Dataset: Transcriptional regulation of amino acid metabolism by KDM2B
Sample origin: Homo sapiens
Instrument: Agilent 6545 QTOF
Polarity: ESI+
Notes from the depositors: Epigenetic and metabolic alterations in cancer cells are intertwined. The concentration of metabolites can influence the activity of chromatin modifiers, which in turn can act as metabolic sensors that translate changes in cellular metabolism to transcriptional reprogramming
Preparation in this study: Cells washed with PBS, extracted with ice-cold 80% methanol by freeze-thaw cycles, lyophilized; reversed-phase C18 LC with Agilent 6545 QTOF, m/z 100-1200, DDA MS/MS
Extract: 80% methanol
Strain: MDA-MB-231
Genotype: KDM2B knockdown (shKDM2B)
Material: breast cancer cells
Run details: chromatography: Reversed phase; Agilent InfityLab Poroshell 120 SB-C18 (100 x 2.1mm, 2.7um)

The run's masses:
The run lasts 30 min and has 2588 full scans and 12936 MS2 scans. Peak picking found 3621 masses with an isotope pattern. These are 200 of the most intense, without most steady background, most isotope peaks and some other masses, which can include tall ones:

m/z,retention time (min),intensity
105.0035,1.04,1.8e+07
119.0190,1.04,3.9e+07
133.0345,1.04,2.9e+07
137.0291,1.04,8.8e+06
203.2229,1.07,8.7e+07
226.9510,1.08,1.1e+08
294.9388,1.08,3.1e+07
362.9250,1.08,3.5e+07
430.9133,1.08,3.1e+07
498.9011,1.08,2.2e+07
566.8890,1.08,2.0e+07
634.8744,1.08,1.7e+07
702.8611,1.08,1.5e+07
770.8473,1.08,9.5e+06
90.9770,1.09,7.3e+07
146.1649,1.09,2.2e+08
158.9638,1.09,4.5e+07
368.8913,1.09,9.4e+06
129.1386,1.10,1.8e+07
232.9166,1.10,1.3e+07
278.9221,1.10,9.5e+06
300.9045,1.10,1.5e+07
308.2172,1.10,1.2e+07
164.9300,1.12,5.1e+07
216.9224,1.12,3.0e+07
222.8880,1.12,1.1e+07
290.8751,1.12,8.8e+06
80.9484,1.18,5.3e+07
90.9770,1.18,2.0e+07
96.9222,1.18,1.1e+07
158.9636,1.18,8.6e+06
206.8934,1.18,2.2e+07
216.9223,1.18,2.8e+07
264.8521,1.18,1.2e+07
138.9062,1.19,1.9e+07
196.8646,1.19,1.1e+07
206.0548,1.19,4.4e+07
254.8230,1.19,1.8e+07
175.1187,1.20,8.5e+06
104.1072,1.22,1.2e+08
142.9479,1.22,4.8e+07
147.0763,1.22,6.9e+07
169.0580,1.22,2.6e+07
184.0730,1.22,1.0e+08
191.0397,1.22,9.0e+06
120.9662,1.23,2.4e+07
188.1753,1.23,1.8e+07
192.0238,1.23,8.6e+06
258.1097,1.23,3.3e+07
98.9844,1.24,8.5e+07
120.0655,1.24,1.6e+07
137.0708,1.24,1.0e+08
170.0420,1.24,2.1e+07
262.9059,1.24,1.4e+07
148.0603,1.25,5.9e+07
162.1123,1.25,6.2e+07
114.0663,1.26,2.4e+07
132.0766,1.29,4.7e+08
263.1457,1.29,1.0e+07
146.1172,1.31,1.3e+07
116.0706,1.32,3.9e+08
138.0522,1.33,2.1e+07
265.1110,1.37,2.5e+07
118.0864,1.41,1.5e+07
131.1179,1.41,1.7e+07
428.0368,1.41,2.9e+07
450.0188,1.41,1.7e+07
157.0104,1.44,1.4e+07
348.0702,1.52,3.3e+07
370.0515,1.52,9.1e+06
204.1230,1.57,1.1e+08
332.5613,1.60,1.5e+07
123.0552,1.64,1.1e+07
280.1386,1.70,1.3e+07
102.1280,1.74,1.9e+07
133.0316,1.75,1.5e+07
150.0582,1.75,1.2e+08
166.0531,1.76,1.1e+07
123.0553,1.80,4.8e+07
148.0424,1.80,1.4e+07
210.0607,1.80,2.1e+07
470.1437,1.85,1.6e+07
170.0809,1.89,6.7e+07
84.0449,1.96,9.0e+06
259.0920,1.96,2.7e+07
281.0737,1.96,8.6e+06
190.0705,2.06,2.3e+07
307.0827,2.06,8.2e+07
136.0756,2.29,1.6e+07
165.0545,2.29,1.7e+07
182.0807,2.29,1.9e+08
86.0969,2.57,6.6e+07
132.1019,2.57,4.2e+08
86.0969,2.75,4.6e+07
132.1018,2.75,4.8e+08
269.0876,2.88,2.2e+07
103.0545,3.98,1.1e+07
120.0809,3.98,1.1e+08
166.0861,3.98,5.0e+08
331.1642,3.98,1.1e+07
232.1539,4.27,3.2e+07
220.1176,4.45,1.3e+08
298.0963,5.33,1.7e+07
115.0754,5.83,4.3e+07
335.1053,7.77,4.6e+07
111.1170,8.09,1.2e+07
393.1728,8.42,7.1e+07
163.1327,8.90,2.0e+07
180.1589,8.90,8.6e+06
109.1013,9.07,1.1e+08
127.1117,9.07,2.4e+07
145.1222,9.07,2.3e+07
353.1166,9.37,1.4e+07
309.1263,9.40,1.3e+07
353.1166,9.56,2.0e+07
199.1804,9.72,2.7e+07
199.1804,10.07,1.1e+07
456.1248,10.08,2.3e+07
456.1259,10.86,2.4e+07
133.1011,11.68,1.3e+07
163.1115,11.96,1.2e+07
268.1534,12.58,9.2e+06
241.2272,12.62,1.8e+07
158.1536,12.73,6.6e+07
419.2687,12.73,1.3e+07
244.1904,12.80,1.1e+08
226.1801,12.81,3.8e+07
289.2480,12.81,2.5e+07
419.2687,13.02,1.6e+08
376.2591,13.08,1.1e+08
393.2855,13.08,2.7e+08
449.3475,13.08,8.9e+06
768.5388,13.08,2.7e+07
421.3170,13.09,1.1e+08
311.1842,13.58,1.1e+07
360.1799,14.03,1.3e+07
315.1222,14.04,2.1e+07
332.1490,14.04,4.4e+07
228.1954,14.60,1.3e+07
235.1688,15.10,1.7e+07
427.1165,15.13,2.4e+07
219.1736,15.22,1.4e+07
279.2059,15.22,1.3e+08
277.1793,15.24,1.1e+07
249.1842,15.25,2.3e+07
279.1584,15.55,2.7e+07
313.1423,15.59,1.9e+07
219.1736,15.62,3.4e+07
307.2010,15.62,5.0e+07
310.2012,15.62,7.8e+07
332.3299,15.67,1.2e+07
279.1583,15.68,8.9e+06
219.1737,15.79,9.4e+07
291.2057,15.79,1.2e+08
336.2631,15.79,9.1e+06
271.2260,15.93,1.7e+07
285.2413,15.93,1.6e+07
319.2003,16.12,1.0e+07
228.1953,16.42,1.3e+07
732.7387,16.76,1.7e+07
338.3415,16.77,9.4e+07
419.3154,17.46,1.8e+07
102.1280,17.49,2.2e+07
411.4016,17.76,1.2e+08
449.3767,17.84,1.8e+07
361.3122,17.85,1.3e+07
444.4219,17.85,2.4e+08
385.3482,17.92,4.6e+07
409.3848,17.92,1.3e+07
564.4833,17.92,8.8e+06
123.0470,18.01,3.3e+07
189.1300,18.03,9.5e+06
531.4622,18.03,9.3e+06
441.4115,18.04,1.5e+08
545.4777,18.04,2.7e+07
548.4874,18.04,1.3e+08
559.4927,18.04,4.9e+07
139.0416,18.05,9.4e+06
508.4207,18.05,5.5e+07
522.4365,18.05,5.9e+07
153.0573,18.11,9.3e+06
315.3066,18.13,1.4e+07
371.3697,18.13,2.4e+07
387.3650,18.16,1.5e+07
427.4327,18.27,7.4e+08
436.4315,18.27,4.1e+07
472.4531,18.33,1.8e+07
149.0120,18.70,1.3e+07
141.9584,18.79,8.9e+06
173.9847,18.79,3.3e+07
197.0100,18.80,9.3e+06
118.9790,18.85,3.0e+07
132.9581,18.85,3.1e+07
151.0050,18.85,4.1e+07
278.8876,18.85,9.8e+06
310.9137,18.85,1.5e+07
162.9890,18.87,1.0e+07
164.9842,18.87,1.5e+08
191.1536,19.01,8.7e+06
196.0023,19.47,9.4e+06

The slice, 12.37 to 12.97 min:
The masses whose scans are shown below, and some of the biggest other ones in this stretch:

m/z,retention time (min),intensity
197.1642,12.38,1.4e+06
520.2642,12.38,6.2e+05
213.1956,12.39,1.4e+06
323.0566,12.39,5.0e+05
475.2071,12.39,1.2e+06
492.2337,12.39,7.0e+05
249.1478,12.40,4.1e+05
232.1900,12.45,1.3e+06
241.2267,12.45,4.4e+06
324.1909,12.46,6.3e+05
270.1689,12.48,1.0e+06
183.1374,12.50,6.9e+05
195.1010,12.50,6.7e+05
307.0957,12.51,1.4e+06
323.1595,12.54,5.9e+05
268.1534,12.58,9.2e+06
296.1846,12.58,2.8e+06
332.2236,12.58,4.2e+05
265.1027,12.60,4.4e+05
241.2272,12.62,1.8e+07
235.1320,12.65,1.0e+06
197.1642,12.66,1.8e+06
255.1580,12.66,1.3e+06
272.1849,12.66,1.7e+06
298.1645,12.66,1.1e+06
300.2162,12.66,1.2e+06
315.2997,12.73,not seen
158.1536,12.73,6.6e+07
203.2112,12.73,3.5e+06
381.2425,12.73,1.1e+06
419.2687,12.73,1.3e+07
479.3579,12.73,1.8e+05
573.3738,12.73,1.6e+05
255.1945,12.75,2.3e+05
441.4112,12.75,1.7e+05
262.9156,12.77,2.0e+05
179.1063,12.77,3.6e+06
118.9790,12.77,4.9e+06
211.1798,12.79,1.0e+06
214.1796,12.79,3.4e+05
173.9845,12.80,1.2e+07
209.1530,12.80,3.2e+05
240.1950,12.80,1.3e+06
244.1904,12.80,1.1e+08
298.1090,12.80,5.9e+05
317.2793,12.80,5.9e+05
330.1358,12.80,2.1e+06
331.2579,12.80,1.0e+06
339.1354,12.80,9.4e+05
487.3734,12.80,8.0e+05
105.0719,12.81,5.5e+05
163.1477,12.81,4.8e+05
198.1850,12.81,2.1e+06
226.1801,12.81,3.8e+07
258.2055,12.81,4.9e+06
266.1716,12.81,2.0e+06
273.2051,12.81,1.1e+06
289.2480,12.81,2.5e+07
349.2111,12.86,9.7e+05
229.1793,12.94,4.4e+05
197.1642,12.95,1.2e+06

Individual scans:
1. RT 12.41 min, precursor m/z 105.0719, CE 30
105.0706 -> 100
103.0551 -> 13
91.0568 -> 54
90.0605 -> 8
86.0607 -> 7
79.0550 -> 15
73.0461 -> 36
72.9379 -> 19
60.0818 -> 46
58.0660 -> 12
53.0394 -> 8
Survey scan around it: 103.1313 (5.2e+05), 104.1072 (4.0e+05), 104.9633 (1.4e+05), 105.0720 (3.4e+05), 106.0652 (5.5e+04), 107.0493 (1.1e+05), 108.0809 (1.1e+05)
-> Precursor loses CH4O to 73.0461. Small ions: 103.0551 C8H7+, 79.0550 C6H7+, 53.0394 C4H5+.

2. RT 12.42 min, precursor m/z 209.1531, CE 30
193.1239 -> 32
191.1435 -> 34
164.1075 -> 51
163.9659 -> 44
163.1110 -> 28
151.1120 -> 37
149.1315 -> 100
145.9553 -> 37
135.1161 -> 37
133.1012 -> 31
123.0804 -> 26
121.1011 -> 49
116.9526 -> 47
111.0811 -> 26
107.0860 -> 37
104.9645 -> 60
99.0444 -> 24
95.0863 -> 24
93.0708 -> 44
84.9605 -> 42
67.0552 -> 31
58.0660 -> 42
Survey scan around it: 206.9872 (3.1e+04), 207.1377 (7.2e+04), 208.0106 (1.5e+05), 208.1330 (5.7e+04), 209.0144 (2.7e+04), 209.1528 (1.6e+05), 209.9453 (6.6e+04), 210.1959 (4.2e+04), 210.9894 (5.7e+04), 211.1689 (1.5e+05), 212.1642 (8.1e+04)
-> Ion C13H21O2+, likely [M+H]+ of C13H20O2; structure open.

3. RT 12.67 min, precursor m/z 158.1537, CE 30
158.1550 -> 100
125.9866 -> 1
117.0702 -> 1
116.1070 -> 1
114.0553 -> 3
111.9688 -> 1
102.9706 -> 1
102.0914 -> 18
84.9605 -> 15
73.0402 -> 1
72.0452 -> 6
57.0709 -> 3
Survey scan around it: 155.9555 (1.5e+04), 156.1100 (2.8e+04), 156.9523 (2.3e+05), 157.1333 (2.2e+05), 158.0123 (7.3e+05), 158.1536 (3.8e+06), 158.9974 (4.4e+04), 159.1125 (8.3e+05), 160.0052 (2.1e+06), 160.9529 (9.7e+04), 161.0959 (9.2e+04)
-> Ion C9H20NO+, likely [M+H]+ of C9H19NO; structure open. Estimated probability 0.91.
Possible structures for C9H19NO [M+H]+ (probability):
N,N-dimethylheptanamide, CCCCCCC(=O)N(C)C (6%)
N,N-dibutylformamide, CCCCN(C=O)CCCC (5%)
none of these (89%)
Peak assignments:
57.0709 C4H9+
72.0452 C3H6NO+ (loss of C6H14)
102.0914 C5H12NO+ (loss of C4H8)
158.1550 C9H20NO+ (precursor)

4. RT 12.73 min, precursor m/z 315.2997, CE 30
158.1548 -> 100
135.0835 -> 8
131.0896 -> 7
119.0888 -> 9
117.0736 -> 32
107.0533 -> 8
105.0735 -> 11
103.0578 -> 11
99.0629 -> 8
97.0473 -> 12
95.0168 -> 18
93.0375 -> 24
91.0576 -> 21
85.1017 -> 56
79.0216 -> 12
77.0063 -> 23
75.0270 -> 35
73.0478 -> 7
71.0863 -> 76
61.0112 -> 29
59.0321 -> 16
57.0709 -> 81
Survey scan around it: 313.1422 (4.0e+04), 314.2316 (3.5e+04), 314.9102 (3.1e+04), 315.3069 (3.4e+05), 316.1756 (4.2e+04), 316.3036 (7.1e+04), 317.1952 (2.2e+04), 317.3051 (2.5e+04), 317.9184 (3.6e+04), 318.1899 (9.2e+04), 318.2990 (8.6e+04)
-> Ion formula C18H39N2O2+; adduct and structure open. Estimated probability 0.93.
Peak assignments:
57.0709 C4H9+
71.0863 C5H11+
85.1017 C6H13+
158.1548 C9H20NO+

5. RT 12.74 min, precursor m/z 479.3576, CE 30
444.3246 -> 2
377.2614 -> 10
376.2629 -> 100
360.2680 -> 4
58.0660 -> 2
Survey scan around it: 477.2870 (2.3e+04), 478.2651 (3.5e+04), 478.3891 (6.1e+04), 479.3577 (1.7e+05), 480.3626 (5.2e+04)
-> Candidate ion formulas, none certain: C26H47N4O4+ 0.34.

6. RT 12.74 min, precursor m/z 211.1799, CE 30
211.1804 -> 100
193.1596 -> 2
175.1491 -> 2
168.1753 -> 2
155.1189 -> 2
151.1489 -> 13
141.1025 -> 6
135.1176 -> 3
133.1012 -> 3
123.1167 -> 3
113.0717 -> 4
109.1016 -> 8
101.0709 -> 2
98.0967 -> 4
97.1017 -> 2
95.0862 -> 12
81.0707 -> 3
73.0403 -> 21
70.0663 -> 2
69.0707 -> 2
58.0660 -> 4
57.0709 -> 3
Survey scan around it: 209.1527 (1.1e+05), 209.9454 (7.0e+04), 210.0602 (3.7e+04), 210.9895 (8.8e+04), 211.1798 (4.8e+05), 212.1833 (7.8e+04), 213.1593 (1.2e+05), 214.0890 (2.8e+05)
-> Ion C12H23N2O+, likely [M+H]+ of C12H22N2O; structure open. Estimated probability 0.90.
Peak assignments:
57.0709 C4H9+
58.0660 C3H8N+
69.0707 C5H9+
70.0663 C4H8N+
73.0403 C2H5N2O+
81.0707 C6H9+
95.0862 C7H11+
97.1017 C7H13+
98.0967 C6H12N+
101.0709 C4H9N2O+
109.1016 C8H13+
113.0717 C5H9N2O+ (loss of C7H14)
123.1167 C9H15+ (loss of C3H8N2O)
133.1012 C10H13+
135.1176 C10H15+ (loss of C2H8N2O)
141.1025 C7H13N2O+ (loss of C5H10)
151.1489 C11H19+ (loss of CH4N2O)
155.1189 C8H15N2O+ (loss of C4H8)
168.1753 C11H22N+ (loss of HNCO)
211.1804 C12H23N2O+ (precursor)

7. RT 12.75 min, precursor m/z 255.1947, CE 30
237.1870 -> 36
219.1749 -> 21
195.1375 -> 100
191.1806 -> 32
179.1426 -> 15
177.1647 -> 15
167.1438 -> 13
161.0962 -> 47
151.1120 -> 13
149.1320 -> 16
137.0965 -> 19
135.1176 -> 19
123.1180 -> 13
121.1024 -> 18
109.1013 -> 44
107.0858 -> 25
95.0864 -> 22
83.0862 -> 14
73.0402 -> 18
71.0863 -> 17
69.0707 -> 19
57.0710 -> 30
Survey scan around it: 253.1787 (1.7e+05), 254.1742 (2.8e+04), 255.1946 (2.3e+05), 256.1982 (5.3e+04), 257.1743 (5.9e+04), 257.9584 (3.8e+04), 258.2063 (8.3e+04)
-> Ion C15H27O3+, likely [M+H]+ of C15H26O3; structure open. Estimated probability 0.81.
Peak assignments:
57.0710 C4H9+
69.0707 C5H9+
71.0863 C5H11+
83.0862 C6H11+
95.0864 C7H11+
107.0858 C8H11+
109.1013 C8H13+
121.1024 C9H13+
123.1180 C9H15+
135.1176 C10H15+
137.0965 C9H13O+
149.1320 C11H17+
151.1120 C10H15O+
167.1438 C11H19O+ (loss of C4H8O2)
177.1647 C13H21+ (loss of C2H6O3)
191.1806 C14H23+ (loss of CH2O2 + H2O)
219.1749 C15H23O+ (loss of 2 H2O)

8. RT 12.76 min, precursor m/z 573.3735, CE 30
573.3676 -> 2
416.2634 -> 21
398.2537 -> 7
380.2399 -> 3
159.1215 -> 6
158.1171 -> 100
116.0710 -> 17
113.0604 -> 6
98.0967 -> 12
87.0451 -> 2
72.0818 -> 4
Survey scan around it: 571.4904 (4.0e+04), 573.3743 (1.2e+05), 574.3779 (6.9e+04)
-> Small ions: 116.0710 C5H10NO2+, 113.0604 C6H9O2+, 98.0967 C6H12N+.

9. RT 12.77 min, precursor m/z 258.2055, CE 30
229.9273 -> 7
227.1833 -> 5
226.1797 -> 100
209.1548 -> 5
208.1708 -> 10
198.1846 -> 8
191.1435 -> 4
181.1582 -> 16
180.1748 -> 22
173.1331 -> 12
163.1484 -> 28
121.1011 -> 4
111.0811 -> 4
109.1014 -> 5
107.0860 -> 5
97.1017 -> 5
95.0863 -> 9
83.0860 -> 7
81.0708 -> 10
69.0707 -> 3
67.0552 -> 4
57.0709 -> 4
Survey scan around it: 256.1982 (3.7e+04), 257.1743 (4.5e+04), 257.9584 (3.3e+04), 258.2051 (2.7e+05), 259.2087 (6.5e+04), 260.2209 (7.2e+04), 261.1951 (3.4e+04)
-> Ion C14H28NO3+, likely [M+H]+ of C14H27NO3; structure open.

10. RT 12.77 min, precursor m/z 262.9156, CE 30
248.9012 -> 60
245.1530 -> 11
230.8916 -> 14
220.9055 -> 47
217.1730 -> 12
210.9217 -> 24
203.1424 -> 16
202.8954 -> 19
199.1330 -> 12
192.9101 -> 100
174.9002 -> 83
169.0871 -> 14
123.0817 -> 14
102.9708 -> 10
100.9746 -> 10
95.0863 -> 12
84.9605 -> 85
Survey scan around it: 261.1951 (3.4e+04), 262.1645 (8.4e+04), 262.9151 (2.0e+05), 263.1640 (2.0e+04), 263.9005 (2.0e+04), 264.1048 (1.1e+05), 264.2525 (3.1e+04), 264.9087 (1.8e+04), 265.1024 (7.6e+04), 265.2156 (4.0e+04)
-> Likely inorganic or metal-containing ion. Estimated probability 0.80.

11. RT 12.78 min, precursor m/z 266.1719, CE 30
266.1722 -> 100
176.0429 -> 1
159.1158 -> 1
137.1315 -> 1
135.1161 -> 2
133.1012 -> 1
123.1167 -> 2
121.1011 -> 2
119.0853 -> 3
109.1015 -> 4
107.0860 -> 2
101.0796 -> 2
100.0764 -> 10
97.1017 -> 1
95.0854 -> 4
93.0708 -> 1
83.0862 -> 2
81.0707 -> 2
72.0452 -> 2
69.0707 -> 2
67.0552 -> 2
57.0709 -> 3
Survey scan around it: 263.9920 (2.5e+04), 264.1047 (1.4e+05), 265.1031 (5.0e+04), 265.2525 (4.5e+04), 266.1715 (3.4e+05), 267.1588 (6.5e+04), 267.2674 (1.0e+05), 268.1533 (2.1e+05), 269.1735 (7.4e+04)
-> Ion formula C13H25NNaO3+; adduct and structure open. This ion alone may not settle the call. Estimated probability 0.97.
Peak assignments:
57.0709 C4H9+
67.0552 C5H7+
69.0707 C5H9+
72.0452 C3H6NO+
81.0707 C6H9+
83.0862 C6H11+
93.0708 C7H9+
95.0854 C7H11+
97.1017 C7H13+
100.0764 C5H10NO+
107.0860 C8H11+
109.1015 C8H13+
119.0853 C9H11+
121.1011 C9H13+
123.1167 C9H15+
133.1012 C10H13+
266.1722 C13H25NNaO3+ (precursor)

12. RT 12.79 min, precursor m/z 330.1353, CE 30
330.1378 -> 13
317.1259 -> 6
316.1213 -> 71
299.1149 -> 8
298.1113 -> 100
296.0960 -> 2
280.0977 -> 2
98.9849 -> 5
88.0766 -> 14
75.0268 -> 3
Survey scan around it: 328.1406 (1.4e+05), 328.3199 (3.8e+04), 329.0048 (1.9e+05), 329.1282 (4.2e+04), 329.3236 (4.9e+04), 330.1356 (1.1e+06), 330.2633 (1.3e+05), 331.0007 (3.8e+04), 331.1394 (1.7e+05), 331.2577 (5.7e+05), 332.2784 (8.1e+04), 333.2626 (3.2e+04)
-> Precursor loses CH4O to 298.1113. Small ions: 88.0766 C4H10NO+.

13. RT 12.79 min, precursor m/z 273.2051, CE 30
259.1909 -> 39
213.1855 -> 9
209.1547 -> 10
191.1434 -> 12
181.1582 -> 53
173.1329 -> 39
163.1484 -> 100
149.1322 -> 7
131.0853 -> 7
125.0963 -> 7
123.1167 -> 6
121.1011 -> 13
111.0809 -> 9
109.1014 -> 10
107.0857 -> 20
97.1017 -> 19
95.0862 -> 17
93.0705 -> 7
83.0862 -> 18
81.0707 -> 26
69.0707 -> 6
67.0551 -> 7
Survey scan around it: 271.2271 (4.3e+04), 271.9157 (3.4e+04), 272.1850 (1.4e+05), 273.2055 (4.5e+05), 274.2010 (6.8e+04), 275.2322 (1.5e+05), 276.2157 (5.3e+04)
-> Ion C15H29O4+, likely [M+H]+ of C15H28O4; structure open. Estimated probability 0.98.
Possible structures for C15H28O4 [M+H]+ (probability):
Dimethyl brassylate, COC(=O)CCCCCCCCCCCC(=O)OC (15%)
none of these (85%)
Peak assignments:
67.0551 C5H7+
69.0707 C5H9+
81.0707 C6H9+
83.0862 C6H11+
93.0705 C7H9+
95.0862 C7H11+
97.1017 C7H13+
107.0857 C8H11+
109.1014 C8H13+
111.0809 C7H11O+
121.1011 C9H13+
123.1167 C9H15+
125.0963 C8H13O+
131.0853 C10H11+
149.1322 C11H17+
163.1484 C12H19+
173.1329 C13H17+
191.1434 C13H19O+
209.1547 C13H21O2+
213.1855 C13H25O2+ (loss of C2H4O2)
259.1909 C14H27O4+ (loss of CH2)

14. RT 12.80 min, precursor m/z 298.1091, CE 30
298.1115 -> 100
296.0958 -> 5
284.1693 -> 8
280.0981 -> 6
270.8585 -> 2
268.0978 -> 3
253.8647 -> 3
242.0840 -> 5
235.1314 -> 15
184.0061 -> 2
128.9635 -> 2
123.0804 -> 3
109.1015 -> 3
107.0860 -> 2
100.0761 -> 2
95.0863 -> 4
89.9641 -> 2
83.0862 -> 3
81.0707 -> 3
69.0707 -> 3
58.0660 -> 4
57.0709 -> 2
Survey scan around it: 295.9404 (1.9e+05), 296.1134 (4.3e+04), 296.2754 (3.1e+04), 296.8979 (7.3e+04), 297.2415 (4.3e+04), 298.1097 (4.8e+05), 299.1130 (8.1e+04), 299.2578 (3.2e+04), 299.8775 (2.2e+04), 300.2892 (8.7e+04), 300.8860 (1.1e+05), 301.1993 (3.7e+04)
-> Small ions: 109.1015 C8H13+, 107.0860 C8H11+, 95.0863 C7H11+, 83.0862 C6H11+, 81.0707 C6H9+, 69.0707 C5H9+, 58.0660 C3H8N+.

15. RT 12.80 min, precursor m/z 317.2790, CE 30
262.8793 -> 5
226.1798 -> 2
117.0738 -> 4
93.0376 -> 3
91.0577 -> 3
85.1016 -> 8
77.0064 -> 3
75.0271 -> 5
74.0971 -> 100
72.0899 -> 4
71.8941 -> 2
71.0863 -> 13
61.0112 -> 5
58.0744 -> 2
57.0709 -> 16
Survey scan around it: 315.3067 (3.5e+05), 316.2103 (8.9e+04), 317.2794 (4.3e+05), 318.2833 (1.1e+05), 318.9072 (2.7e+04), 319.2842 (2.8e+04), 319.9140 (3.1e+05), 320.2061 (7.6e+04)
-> Best ion formula, uncertain: C17H37N2O3+. A better scan would help confirm this. Estimated probability 0.77.
Peak assignments:
57.0709 C4H9+
71.0863 C5H11+
74.0971 C4H12N+
85.1016 C6H13+

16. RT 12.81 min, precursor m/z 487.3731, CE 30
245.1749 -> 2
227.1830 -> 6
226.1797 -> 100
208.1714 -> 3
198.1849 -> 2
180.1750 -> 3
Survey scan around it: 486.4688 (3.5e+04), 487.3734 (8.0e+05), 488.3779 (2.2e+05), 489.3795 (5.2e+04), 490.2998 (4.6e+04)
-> Best ion formula, uncertain: C26H51N2O6+. This ion alone may not settle the call.

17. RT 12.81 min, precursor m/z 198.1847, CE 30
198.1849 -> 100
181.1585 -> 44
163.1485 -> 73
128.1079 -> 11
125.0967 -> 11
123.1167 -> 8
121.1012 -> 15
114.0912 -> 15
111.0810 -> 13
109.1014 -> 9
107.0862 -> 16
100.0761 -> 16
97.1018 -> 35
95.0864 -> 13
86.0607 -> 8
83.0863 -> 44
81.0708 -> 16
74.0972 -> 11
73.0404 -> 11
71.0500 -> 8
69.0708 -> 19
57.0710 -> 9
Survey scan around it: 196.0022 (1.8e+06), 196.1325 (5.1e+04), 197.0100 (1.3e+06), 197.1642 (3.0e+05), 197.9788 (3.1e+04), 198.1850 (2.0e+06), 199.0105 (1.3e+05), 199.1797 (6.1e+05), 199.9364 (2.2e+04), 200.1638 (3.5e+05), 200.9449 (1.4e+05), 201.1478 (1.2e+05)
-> Level 3: related to the [M+H-H2O]+ ion of 12-Hydroxy lauric acid, O=C(O)CCCCCCCCCCCO, with +HN -O (-0.9840 Da). Ion formula C12H24NO+. Suggests O replaced by NH (such as acid to amide). The formula is firmer than the structure.
Peak assignments:
57.0710 C4H9+
69.0708 C5H9+
71.0500 C4H7O+
81.0708 C6H9+
83.0863 C6H11+
95.0864 C7H11+
97.1018 C7H13+
100.0761 C5H10NO+ (loss of C7H14)
107.0862 C8H11+
109.1014 C8H13+ (loss of C4H11NO)
111.0810 C7H11O+ (loss of C5H13N)
114.0912 C6H12NO+ (loss of C6H12)
121.1012 C9H13+
123.1167 C9H15+ (loss of C3H9NO)
125.0967 C8H13O+ (loss of C4H11N)
128.1079 C7H14NO+ (loss of C5H10)
163.1485 C12H19+ (loss of H2O + NH3)
181.1585 C12H21O+ (loss of NH3)
198.1849 C12H24NO+ (precursor)

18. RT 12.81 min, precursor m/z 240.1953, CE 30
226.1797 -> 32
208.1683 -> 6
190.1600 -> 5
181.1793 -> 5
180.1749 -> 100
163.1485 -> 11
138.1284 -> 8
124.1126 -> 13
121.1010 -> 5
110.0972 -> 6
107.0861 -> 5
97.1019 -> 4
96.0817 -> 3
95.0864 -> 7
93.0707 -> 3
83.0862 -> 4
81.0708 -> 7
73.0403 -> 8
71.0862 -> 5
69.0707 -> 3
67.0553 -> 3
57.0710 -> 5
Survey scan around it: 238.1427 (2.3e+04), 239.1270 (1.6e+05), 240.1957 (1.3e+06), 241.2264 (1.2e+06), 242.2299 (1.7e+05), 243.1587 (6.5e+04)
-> Ion formula C14H26NO2+; adduct and structure open. Estimated probability 0.99.
Peak assignments:
57.0710 C4H9+
71.0862 C5H11+
81.0708 C6H9+
95.0864 C7H11+
107.0861 C8H11+
110.0972 C7H12N+
121.1010 C9H13+
124.1126 C8H14N+
138.1284 C9H16N+
163.1485 C12H19+ (loss of C2H7NO2)
180.1749 C12H22N+ (loss of C2H4O2)
190.1600 C13H20N+

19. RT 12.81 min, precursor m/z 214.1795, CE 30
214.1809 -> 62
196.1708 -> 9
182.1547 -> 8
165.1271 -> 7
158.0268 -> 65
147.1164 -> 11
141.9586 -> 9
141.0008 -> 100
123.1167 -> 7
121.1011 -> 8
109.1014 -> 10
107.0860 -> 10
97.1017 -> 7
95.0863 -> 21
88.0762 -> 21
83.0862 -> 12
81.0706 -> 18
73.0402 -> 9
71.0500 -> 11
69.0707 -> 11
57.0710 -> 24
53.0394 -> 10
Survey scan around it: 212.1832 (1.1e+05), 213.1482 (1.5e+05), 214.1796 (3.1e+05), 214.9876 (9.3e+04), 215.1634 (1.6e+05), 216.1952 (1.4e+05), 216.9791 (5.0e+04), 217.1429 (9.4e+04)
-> Ion formula C12H24NO2+; adduct and structure open.

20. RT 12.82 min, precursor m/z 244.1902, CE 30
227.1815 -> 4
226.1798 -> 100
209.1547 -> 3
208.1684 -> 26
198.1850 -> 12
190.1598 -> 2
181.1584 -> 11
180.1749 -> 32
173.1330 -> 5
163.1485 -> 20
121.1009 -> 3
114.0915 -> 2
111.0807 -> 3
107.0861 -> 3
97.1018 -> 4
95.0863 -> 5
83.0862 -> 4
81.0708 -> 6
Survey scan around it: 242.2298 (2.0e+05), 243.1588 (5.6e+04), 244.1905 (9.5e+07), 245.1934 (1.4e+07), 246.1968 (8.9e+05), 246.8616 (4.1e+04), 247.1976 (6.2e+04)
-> Ion C13H26NO3+, likely [M+H]+ of C13H25NO3; structure open.

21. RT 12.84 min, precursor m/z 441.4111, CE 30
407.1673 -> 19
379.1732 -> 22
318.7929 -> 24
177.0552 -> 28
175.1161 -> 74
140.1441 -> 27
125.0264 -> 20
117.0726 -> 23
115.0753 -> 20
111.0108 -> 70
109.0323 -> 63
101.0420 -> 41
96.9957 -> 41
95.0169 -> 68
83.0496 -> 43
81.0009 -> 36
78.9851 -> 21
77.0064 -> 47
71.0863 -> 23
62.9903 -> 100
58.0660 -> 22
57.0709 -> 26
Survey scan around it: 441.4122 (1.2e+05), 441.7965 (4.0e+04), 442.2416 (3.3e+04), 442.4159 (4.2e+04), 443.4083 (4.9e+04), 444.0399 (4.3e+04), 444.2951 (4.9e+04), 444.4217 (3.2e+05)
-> Small ions: 140.1441 C9H18N+, 83.0496 C5H7O+, 71.0863 C5H11+, 58.0660 C3H8N+.

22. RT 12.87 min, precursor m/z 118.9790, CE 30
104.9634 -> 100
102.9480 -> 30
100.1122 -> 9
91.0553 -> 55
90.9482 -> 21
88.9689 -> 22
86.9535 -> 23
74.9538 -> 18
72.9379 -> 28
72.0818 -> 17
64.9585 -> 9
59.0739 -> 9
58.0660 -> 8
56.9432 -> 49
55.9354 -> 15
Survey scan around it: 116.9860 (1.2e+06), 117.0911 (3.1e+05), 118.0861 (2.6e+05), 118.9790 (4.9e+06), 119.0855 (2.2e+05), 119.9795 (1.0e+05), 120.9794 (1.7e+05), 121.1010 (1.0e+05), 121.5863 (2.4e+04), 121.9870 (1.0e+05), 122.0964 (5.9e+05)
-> Likely inorganic or metal-containing ion. Estimated probability 0.80.

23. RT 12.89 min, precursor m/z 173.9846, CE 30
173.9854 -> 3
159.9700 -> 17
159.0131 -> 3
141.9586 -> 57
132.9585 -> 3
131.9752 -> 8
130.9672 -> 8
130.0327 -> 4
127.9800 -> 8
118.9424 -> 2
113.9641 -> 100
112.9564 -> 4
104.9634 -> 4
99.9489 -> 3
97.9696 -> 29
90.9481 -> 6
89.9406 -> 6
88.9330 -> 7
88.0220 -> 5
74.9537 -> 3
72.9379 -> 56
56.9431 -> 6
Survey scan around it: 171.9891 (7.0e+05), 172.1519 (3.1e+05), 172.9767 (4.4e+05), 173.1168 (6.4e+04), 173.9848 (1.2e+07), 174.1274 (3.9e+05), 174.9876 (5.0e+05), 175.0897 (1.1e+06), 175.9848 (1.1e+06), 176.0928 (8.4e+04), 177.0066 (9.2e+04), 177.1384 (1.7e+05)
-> Likely inorganic or metal-containing ion. Estimated probability 0.80.

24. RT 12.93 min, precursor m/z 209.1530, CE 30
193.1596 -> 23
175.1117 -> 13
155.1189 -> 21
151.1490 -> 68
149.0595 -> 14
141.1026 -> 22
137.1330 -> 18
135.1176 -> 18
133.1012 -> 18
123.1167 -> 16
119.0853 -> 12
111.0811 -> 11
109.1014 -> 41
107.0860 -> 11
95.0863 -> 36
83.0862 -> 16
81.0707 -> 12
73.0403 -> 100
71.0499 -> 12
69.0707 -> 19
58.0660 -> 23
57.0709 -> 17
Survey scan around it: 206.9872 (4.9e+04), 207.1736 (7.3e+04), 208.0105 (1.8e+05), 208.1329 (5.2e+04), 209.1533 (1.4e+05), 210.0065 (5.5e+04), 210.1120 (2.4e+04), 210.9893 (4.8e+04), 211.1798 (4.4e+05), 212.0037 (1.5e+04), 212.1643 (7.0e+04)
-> Ion C13H21O2+, likely [M+H]+ of C13H20O2; structure open. Estimated probability 0.87.
Peak assignments:
57.0709 C4H9+
69.0707 C5H9+
71.0499 C4H7O+
81.0707 C6H9+
83.0862 C6H11+
95.0863 C7H11+
107.0860 C8H11+
109.1014 C8H13+
111.0811 C7H11O+ (loss of C6H10O)
119.0853 C9H11+ (loss of C4H10O2)
123.1167 C9H15+ (loss of C4H6O2)
133.1012 C10H13+ (loss of C3H8O2)
135.1176 C10H15+ (loss of C3H6O2)
137.1330 C10H17+ (loss of C3H4O2)
151.1490 C11H19+ (loss of C2H2O2)
175.1117 C12H15O+

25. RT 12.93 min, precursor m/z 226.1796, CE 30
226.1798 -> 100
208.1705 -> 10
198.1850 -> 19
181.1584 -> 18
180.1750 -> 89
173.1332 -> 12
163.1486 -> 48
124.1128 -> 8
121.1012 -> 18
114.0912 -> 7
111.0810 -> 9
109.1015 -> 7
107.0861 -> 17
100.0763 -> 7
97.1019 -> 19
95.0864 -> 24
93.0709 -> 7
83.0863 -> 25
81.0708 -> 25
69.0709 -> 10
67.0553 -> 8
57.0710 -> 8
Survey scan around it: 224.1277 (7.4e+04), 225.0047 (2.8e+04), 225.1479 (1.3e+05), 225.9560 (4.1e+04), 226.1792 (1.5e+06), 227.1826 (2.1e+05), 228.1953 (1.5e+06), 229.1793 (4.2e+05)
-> Elutes with scan 20, and the two masses fit one molecule, C13H25NO3, as [M+H]+ there and [M+H-H2O]+ here. That would make the ion C13H24NO2+.
Peak assignments:
57.0710 C4H9+
67.0553 C5H7+
69.0709 C5H9+
81.0708 C6H9+
83.0863 C6H11+
93.0709 C7H9+
95.0864 C7H11+
97.1019 C7H13+
100.0763 C5H10NO+
107.0861 C8H11+
109.1015 C8H13+
111.0810 C7H11O+
114.0912 C6H12NO+
121.1012 C9H13+
124.1128 C8H14N+
163.1486 C12H19+ (loss of CH5NO2)
173.1332 C13H17+ (loss of 2 H2O + NH3)
180.1750 C12H22N+ (loss of CH2O2)
181.1584 C12H21O+ (loss of CH3NO)
198.1850 C12H24NO+ (loss of CO)
208.1705 C13H22NO+ (loss of H2O)
226.1798 C13H24NO2+ (precursor)

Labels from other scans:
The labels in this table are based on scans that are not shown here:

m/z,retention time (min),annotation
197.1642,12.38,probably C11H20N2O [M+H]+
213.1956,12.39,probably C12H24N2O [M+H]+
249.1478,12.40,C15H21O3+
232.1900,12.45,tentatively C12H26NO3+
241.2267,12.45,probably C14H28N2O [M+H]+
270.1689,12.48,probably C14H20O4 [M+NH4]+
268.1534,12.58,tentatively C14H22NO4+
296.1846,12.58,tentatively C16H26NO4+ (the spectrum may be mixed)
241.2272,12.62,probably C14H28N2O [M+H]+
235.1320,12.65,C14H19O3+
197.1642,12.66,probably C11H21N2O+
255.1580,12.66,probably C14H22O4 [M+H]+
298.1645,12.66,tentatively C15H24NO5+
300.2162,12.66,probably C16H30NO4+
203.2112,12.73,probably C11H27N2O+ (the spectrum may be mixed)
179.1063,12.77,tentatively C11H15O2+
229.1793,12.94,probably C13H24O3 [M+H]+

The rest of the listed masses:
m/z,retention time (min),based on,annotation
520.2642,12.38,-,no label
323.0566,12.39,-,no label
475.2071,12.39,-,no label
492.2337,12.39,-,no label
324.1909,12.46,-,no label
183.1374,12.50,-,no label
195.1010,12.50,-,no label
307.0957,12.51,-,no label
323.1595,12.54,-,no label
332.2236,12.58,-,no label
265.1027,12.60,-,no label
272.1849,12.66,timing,probably [M+NH4]+ of the molecule that gives 255.1580 (C14H22O4)
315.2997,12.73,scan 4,"C18H39N2O2+ (not in the survey scan, so doubtful)"
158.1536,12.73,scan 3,probably C9H19NO [M+H]+
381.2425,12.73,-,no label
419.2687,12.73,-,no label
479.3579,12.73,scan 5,no label
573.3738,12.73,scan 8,no label
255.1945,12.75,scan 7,probably C15H26O3 [M+H]+
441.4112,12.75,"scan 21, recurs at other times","no label (perhaps background, or a peak's tail)"
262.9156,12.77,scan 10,probably an inorganic or metal-containing ion
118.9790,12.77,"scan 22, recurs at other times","probably an inorganic or metal-containing ion (perhaps background, or a peak's tail)"
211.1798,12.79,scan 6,probably C12H22N2O [M+H]+
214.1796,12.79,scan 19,probably C12H24NO2+
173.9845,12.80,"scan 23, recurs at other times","probably an inorganic or metal-containing ion (perhaps background, or a peak's tail)"
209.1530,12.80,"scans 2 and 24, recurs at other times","probably C13H20O2 [M+H]+ (perhaps background, or a peak's tail)"
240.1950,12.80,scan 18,C14H26NO2+
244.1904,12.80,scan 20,probably C13H25NO3 [M+H]+
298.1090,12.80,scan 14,no label
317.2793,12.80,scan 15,tentatively C17H37N2O3+
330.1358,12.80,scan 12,no label
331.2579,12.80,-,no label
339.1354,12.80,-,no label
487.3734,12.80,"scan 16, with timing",probably [2M+H]+ of the molecule that gives 244.1904 (C13H25NO3)
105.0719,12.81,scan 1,no label
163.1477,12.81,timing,probably an in-source fragment of the molecule that gives 244.1904 (C13H25NO3)
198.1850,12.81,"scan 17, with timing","C12H24NO+, probably an in-source fragment of the molecule that gives 244.1904 (C13H25NO3)"
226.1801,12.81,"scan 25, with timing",probably [M+H-H2O]+ of the molecule that gives 244.1904 (C13H25NO3)
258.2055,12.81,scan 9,probably C14H27NO3 [M+H]+
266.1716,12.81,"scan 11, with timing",probably [M+Na]+ of the molecule that gives 244.1904 (C13H25NO3)
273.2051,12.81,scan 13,probably C15H28O4 [M+H]+
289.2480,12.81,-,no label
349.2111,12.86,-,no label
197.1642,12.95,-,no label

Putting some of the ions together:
- At 12.66 min, 2 masses probably come from one molecule, C14H22O4: 255.1580 [M+H]+ and 272.1849 [M+NH4]+.
- At 12.80 min, 6 masses probably come from one molecule, C13H25NO3: 244.1904 [M+H]+, 266.1716 [M+Na]+, 226.1801 [M+H-H2O]+, 487.3734 [2M+H]+, 163.1477 fragment and 198.1850 fragment.